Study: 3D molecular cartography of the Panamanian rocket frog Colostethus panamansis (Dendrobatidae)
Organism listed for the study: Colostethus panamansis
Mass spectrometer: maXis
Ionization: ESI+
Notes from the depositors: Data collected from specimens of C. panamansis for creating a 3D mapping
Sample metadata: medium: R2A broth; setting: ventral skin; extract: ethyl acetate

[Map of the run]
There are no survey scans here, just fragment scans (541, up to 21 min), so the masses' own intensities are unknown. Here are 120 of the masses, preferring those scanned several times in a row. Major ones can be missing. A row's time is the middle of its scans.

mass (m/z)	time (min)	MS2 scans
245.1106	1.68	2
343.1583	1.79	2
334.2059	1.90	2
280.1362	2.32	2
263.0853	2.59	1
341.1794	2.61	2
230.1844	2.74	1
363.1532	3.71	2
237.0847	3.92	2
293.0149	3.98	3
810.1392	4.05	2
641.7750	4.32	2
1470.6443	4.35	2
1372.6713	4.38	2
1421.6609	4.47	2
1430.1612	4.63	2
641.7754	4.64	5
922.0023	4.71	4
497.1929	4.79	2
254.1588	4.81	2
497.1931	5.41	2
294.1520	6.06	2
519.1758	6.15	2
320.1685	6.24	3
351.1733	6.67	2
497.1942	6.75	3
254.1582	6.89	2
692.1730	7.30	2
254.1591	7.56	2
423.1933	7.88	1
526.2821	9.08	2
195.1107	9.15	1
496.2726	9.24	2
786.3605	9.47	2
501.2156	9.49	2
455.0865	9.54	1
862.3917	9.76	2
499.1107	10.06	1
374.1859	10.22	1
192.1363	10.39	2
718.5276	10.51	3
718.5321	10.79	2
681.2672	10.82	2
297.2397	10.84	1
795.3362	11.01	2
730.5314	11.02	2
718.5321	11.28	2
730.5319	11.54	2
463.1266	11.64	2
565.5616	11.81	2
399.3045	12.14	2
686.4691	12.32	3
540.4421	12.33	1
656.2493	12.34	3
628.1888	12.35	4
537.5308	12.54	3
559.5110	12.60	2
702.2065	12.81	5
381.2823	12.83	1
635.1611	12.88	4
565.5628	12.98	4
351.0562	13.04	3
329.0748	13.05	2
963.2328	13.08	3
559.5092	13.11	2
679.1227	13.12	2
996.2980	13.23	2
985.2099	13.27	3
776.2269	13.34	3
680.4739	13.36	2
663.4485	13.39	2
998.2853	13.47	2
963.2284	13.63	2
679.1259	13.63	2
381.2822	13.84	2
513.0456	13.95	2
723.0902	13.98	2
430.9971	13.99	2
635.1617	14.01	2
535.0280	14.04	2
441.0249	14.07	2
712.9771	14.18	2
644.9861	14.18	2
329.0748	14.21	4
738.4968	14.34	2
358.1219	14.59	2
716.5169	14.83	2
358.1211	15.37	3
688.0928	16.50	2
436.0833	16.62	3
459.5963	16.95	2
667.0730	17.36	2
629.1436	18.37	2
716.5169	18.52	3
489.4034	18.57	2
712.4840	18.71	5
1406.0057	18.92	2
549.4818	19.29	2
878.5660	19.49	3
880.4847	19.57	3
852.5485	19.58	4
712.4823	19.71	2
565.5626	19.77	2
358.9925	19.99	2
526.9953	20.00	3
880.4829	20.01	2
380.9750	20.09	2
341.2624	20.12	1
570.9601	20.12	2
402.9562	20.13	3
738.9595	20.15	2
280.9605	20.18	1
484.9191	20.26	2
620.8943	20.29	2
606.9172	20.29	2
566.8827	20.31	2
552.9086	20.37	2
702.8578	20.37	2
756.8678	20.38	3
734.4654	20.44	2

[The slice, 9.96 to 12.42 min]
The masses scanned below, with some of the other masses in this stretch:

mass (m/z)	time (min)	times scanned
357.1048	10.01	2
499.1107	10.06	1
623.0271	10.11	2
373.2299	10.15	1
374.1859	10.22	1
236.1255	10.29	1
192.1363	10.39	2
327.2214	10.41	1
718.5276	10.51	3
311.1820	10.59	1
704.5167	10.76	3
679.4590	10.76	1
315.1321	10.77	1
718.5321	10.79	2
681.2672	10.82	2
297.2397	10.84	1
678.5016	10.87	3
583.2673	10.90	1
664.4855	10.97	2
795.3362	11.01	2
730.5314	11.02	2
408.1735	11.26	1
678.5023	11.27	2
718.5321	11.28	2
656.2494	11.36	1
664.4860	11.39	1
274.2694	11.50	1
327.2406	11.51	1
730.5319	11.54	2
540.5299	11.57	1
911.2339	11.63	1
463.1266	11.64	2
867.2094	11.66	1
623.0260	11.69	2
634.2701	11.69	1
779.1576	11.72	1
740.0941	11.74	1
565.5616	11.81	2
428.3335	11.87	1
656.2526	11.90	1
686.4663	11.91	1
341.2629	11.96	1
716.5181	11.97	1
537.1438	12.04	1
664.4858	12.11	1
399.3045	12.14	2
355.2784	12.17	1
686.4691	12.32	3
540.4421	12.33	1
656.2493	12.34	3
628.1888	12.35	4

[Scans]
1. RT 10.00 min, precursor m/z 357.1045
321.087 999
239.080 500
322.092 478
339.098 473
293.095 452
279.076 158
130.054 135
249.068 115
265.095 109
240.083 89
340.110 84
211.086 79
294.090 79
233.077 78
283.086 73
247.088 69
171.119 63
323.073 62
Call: Tentative formulas, best first: C16H16F3N2O4+ 0.08.

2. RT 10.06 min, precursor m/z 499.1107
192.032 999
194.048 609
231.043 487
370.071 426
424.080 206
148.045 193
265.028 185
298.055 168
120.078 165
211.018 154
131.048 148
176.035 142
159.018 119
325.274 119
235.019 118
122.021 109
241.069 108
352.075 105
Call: Mass differences fit C2H5NO2 to 424.080, C5H7NO3 to 370.071.

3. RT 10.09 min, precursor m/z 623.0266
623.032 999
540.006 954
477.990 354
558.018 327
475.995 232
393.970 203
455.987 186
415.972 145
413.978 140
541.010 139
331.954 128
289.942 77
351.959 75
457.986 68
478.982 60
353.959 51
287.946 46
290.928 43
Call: Likely inorganic or metal-containing ion.

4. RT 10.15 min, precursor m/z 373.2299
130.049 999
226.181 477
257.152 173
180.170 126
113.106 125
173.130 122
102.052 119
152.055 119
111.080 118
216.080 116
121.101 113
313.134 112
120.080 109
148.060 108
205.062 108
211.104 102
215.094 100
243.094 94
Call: Fragments with one fitting formula: 113.106 C6H13N2+.

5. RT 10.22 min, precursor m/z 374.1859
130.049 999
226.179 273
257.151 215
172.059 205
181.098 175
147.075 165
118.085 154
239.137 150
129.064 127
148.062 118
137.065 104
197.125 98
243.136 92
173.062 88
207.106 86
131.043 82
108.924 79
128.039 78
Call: Fragments with one fitting formula: 147.075 C5H11N2O3+, 118.085 C5H12NO2+.

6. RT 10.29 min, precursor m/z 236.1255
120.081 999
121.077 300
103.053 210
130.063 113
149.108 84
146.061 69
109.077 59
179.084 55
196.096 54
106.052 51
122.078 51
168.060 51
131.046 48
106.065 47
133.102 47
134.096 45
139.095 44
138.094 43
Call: Tentative formulas, best first: C13H18NO3+ 0.14.

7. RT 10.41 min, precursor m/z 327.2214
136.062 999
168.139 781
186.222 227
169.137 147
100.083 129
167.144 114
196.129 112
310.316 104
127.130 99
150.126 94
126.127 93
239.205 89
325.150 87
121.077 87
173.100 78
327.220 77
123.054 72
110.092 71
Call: Fragments with one fitting formula: 126.127 C8H16N+.

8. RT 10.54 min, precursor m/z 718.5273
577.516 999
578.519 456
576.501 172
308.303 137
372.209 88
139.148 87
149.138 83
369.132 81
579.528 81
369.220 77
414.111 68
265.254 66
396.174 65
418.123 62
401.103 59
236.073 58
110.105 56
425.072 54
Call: Fragments with one fitting formula: 149.138 C5H17N4O+, 139.148 C10H19+.

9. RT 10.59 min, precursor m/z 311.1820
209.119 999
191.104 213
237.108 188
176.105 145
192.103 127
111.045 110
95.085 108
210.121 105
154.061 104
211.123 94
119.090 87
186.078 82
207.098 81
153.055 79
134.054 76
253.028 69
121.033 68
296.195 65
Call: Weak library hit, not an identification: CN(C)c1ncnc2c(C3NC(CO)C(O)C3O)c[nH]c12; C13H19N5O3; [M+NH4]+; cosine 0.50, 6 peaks.

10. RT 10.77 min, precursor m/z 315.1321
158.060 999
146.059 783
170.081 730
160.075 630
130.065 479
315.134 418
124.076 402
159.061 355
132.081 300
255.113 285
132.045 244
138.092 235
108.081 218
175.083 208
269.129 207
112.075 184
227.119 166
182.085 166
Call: C17H19N2O4+; most likely C17H18N2O4 as [M+H]+. No structure assigned.
Annotated peaks:
  108.081 = C7H10N+
  112.075 = C6H10NO+
  124.076 = C7H10NO+
  130.065 = C9H8N+
  132.045 = C8H6NO+
  132.081 = C9H10N+
  138.092 = C8H12NO+
  146.059 = C9H8NO+
  158.060 = C10H8NO+
  160.075 = C10H10NO+
  170.081 = C8H12NO3+
  227.119 = C14H15N2O+ loss of C3H4O3
  255.113 = C15H15N2O2+ loss of C2H4O2
  269.129 = C16H17N2O2+ loss of CH2O2
  315.134 = precursor

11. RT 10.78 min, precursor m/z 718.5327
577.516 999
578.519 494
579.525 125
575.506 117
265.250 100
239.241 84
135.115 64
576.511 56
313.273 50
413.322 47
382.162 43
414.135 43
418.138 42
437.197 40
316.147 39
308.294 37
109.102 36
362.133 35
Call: Composition C39H77NO8P+; not identified further. Class: Glycerophospholipids.
Annotated peaks:
  135.115 = C10H15+
  265.250 = C18H33O+
  313.273 = C19H37O3+
  575.506 = C37H67O4+
  577.516 = C37H69O4+

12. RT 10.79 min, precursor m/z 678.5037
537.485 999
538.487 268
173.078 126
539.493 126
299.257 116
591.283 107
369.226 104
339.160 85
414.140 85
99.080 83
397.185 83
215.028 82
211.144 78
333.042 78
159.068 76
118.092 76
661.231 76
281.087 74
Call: Fragments are those of a phosphatidylethanolamine. Mass fits PE 31:0, C36H72NO8P, as [M+H]+.
Annotated peaks:
  99.080 = C6H11O+
  211.144 = C9H24O3P+
  299.257 = C18H35O3+
  537.485 = C34H65O4+

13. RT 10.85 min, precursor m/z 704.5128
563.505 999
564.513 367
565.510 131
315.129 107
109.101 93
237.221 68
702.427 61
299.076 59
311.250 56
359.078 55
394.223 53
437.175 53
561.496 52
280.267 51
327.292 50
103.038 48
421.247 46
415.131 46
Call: Tentative formulas, best first: C41H70NO8+ 0.12.

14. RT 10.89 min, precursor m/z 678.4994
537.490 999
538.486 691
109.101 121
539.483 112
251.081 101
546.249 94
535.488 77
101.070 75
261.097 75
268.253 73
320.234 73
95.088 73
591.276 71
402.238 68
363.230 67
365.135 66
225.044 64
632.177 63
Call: A weak lead: PE 31:0, C36H72NO8P, [M+H]+.
Annotated peaks:
  109.101 = C8H13+
  251.081 = C13H16O3P+
  535.488 = C31H68O4P+
  537.490 = C34H65O4+
  538.486 = C33H64NO4+

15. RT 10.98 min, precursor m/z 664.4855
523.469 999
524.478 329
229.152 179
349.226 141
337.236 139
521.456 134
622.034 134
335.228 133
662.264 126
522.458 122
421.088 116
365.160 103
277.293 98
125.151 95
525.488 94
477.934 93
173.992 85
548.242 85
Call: Tentative composition C35H71NO8P+.
Annotated peaks:
  337.236 = C20H33O4+
  521.456 = C33H61O4+
  523.469 = C33H63O4+
  525.488 = C33H65O4+

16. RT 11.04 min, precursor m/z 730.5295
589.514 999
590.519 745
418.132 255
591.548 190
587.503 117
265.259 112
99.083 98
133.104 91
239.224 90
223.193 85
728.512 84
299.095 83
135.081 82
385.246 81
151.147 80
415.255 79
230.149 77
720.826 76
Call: Tentative composition C40H77NO8P+. Class: Glycerophospholipids. This scan alone may not settle the call.
Annotated peaks:
  135.081 = C9H11O+
  151.147 = C11H19+
  587.503 = C38H67O4+

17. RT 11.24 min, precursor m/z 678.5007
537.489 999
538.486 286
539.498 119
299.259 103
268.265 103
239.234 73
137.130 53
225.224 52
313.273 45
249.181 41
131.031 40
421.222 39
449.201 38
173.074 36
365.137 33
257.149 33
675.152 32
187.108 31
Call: C36H73NO8P+; most likely C36H72NO8P as [M+H]+. No structure assigned. Class: Glycerophospholipids.
Annotated peaks:
  225.224 = C15H29O+
  239.234 = C16H31O+
  268.265 = C17H34NO+
  299.259 = C18H35O3+
  313.273 = C19H37O3+
  537.489 = C34H65O4+
  538.486 = C33H64NO4+

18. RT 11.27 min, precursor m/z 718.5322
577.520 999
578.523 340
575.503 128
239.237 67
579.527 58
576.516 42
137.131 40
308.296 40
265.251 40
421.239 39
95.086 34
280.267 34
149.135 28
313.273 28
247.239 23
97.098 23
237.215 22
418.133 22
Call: C39H77NO8P+; most likely C39H76NO8P as [M+H]+. No structure assigned. Class: Glycerophospholipids.
Annotated peaks:
  137.131 = C10H17+
  239.237 = C16H31O+
  308.296 = C20H38NO+
  575.503 = C37H67O4+
  577.520 = C37H69O4+

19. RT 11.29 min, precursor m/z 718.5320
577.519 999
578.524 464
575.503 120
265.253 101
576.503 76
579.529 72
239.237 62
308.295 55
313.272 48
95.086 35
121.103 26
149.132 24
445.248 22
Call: C39H77NO8P+; most likely C39H76NO8P as [M+H]+. No structure assigned. Class: Glycerophospholipids.
Annotated peaks:
  239.237 = C16H31O+
  265.253 = C18H33O+
  308.295 = C20H38NO+
  313.272 = C19H37O3+
  575.503 = C37H67O4+
  577.519 = C37H69O4+

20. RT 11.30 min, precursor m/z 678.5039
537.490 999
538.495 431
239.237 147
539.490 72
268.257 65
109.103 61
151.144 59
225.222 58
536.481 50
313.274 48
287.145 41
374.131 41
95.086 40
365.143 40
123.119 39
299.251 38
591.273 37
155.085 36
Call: [M+H]+ of PE 31:0, C36H72NO8P (rule-based lipid annotation). Sum composition; the individual chains are not resolved.
Annotated peaks:
  95.086 = C7H11+
  109.103 = C8H13+
  225.222 = C15H29O+
  239.237 = C16H31O+
  313.274 = C19H37O3+
  536.481 = C30H67NO4P+
  537.490 = C34H65O4+

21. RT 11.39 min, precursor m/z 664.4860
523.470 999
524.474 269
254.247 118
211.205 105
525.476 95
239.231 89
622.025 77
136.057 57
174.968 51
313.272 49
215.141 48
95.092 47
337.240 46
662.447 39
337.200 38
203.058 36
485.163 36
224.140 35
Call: Probably PE 30:0, C35H70NO8P, as [M+H]+.
Annotated peaks:
  211.205 = C14H27O+
  215.141 = C15H19O+
  254.247 = C16H32NO+
  313.272 = C19H37O3+
  337.240 = C20H33O4+
  523.470 = C33H63O4+

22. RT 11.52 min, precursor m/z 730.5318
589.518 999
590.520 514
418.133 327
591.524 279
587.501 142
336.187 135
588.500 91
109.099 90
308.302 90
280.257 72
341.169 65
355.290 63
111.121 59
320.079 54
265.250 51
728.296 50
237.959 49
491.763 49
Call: Tentative composition C40H77NO8P+.
Annotated peaks:
  265.250 = C18H33O+
  588.500 = C37H66NO4+
  589.518 = C38H69O4+

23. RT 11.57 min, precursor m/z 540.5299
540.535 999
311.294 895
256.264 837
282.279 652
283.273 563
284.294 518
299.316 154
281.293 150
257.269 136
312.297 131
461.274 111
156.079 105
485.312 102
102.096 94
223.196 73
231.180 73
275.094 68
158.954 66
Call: Tentative composition C34H70NO3+. This scan alone may not settle the call.
Annotated peaks:
  256.264 = C16H34NO+
  282.279 = C18H36NO+
  284.294 = C18H38NO+
  311.294 = C20H39O2+
  540.535 = precursor

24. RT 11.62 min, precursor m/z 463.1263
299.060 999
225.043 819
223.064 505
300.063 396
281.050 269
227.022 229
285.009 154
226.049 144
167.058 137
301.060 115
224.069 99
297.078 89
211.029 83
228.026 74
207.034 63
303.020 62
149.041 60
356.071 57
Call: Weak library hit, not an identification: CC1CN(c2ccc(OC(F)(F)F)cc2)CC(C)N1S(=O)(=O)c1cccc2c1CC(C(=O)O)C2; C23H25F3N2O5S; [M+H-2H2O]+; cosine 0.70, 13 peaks.

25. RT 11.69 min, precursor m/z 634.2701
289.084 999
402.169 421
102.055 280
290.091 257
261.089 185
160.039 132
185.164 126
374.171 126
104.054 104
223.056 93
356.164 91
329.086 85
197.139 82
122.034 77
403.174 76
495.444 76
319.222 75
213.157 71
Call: Fragments with one fitting formula: 102.055 C4H8NO2+.

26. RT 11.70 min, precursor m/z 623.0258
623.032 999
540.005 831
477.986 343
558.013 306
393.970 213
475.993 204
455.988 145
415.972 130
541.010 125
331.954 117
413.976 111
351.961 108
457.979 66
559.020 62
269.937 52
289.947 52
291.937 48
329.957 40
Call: Likely inorganic or metal-containing ion.

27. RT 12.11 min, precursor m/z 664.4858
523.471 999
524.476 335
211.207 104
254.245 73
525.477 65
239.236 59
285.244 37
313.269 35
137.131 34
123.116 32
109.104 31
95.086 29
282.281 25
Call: Composition C35H71NO8P+; not identified further. Class: Glycerophospholipids.
Annotated peaks:
  211.207 = C14H27O+
  239.236 = C16H31O+
  254.245 = C16H32NO+
  523.471 = C33H63O4+

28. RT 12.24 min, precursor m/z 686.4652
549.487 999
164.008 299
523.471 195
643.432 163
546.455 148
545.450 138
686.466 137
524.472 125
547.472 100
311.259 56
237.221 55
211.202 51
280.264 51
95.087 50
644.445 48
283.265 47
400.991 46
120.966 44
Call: Mass differences fit C2H8NO4P to 545.450. Fragments with one fitting formula: 95.087 C7H11+.

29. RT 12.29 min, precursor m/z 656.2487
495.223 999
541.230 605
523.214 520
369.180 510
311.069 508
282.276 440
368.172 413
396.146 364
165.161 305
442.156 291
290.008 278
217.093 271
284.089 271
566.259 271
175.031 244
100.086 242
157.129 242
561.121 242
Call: Tentative formulas, best first: C25H42N3O17+ 0.10.

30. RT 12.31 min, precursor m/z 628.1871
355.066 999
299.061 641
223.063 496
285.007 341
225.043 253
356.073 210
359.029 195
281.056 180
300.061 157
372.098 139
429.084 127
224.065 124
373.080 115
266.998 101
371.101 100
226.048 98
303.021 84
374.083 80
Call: Composition C27H34NO16+; not identified further.
Annotated peaks:
  266.998 = C7H7O11+
  285.007 = C7H9O12+
  299.061 = C9H15O11+
  355.066 = C15H15O10+
  429.084 = C14H21O15+

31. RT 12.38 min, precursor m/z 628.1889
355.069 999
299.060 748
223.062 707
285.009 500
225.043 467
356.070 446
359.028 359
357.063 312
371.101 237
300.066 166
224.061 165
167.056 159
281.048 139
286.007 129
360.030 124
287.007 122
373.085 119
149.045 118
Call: Formula only (level 4): ion C27H34NO16+; adduct uncertain.
Annotated peaks:
  149.045 = C5H9O5+
  167.056 = C5H11O6+
  223.062 = C11H11O5+
  281.048 = C9H13O10+
  285.009 = C7H9O12+
  286.007 = C6H8NO12+
  299.060 = C9H15O11+

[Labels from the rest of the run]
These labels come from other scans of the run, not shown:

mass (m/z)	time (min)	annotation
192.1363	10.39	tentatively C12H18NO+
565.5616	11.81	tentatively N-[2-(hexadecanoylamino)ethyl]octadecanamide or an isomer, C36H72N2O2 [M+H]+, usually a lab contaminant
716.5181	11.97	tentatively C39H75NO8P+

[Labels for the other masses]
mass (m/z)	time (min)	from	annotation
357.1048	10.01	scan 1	unlabelled
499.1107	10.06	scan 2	unlabelled
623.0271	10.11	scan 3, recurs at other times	probably an inorganic or metal-containing ion (perhaps background, or a peak's tail)
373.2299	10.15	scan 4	unlabelled
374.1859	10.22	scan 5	unlabelled
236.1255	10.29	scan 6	unlabelled
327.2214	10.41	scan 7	unlabelled
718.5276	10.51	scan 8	unlabelled
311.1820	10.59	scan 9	unlabelled
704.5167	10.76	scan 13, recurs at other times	unlabelled (perhaps background, or a peak's tail)
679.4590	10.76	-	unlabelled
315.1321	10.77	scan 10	probably C17H18N2O4 [M+H]+
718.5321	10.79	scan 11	C39H77NO8P+
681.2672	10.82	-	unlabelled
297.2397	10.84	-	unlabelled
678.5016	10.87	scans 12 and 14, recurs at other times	PE 31:0, C36H72NO8P [M+H]+ (perhaps background, or a peak's tail)
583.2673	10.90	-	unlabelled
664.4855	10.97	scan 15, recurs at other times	tentatively C35H71NO8P+ (perhaps background, or a peak's tail)
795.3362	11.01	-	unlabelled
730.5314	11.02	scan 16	tentatively C40H77NO8P+
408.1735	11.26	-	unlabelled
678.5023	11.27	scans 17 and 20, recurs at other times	PE 31:0, C36H72NO8P [M+H]+ (perhaps background, or a peak's tail)
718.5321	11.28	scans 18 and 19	probably C39H76NO8P [M+H]+
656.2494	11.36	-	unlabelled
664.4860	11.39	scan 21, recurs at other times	likely PE 30:0, C35H70NO8P [M+H]+ (perhaps background, or a peak's tail)
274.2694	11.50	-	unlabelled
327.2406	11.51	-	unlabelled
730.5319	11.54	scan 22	tentatively C40H77NO8P+
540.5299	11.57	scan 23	tentatively C34H70NO3+
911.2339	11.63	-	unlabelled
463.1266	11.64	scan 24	unlabelled
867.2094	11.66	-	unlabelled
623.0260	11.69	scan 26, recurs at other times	probably an inorganic or metal-containing ion (perhaps background, or a peak's tail)
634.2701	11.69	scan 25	unlabelled
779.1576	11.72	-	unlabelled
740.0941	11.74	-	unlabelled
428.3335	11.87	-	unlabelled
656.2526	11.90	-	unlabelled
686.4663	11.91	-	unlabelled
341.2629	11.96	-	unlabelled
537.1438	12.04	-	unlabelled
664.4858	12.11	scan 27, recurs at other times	C35H71NO8P+ (perhaps background, or a peak's tail)
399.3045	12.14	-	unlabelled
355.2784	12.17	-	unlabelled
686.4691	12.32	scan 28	unlabelled
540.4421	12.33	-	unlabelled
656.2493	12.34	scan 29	unlabelled
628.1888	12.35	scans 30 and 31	C27H34NO16+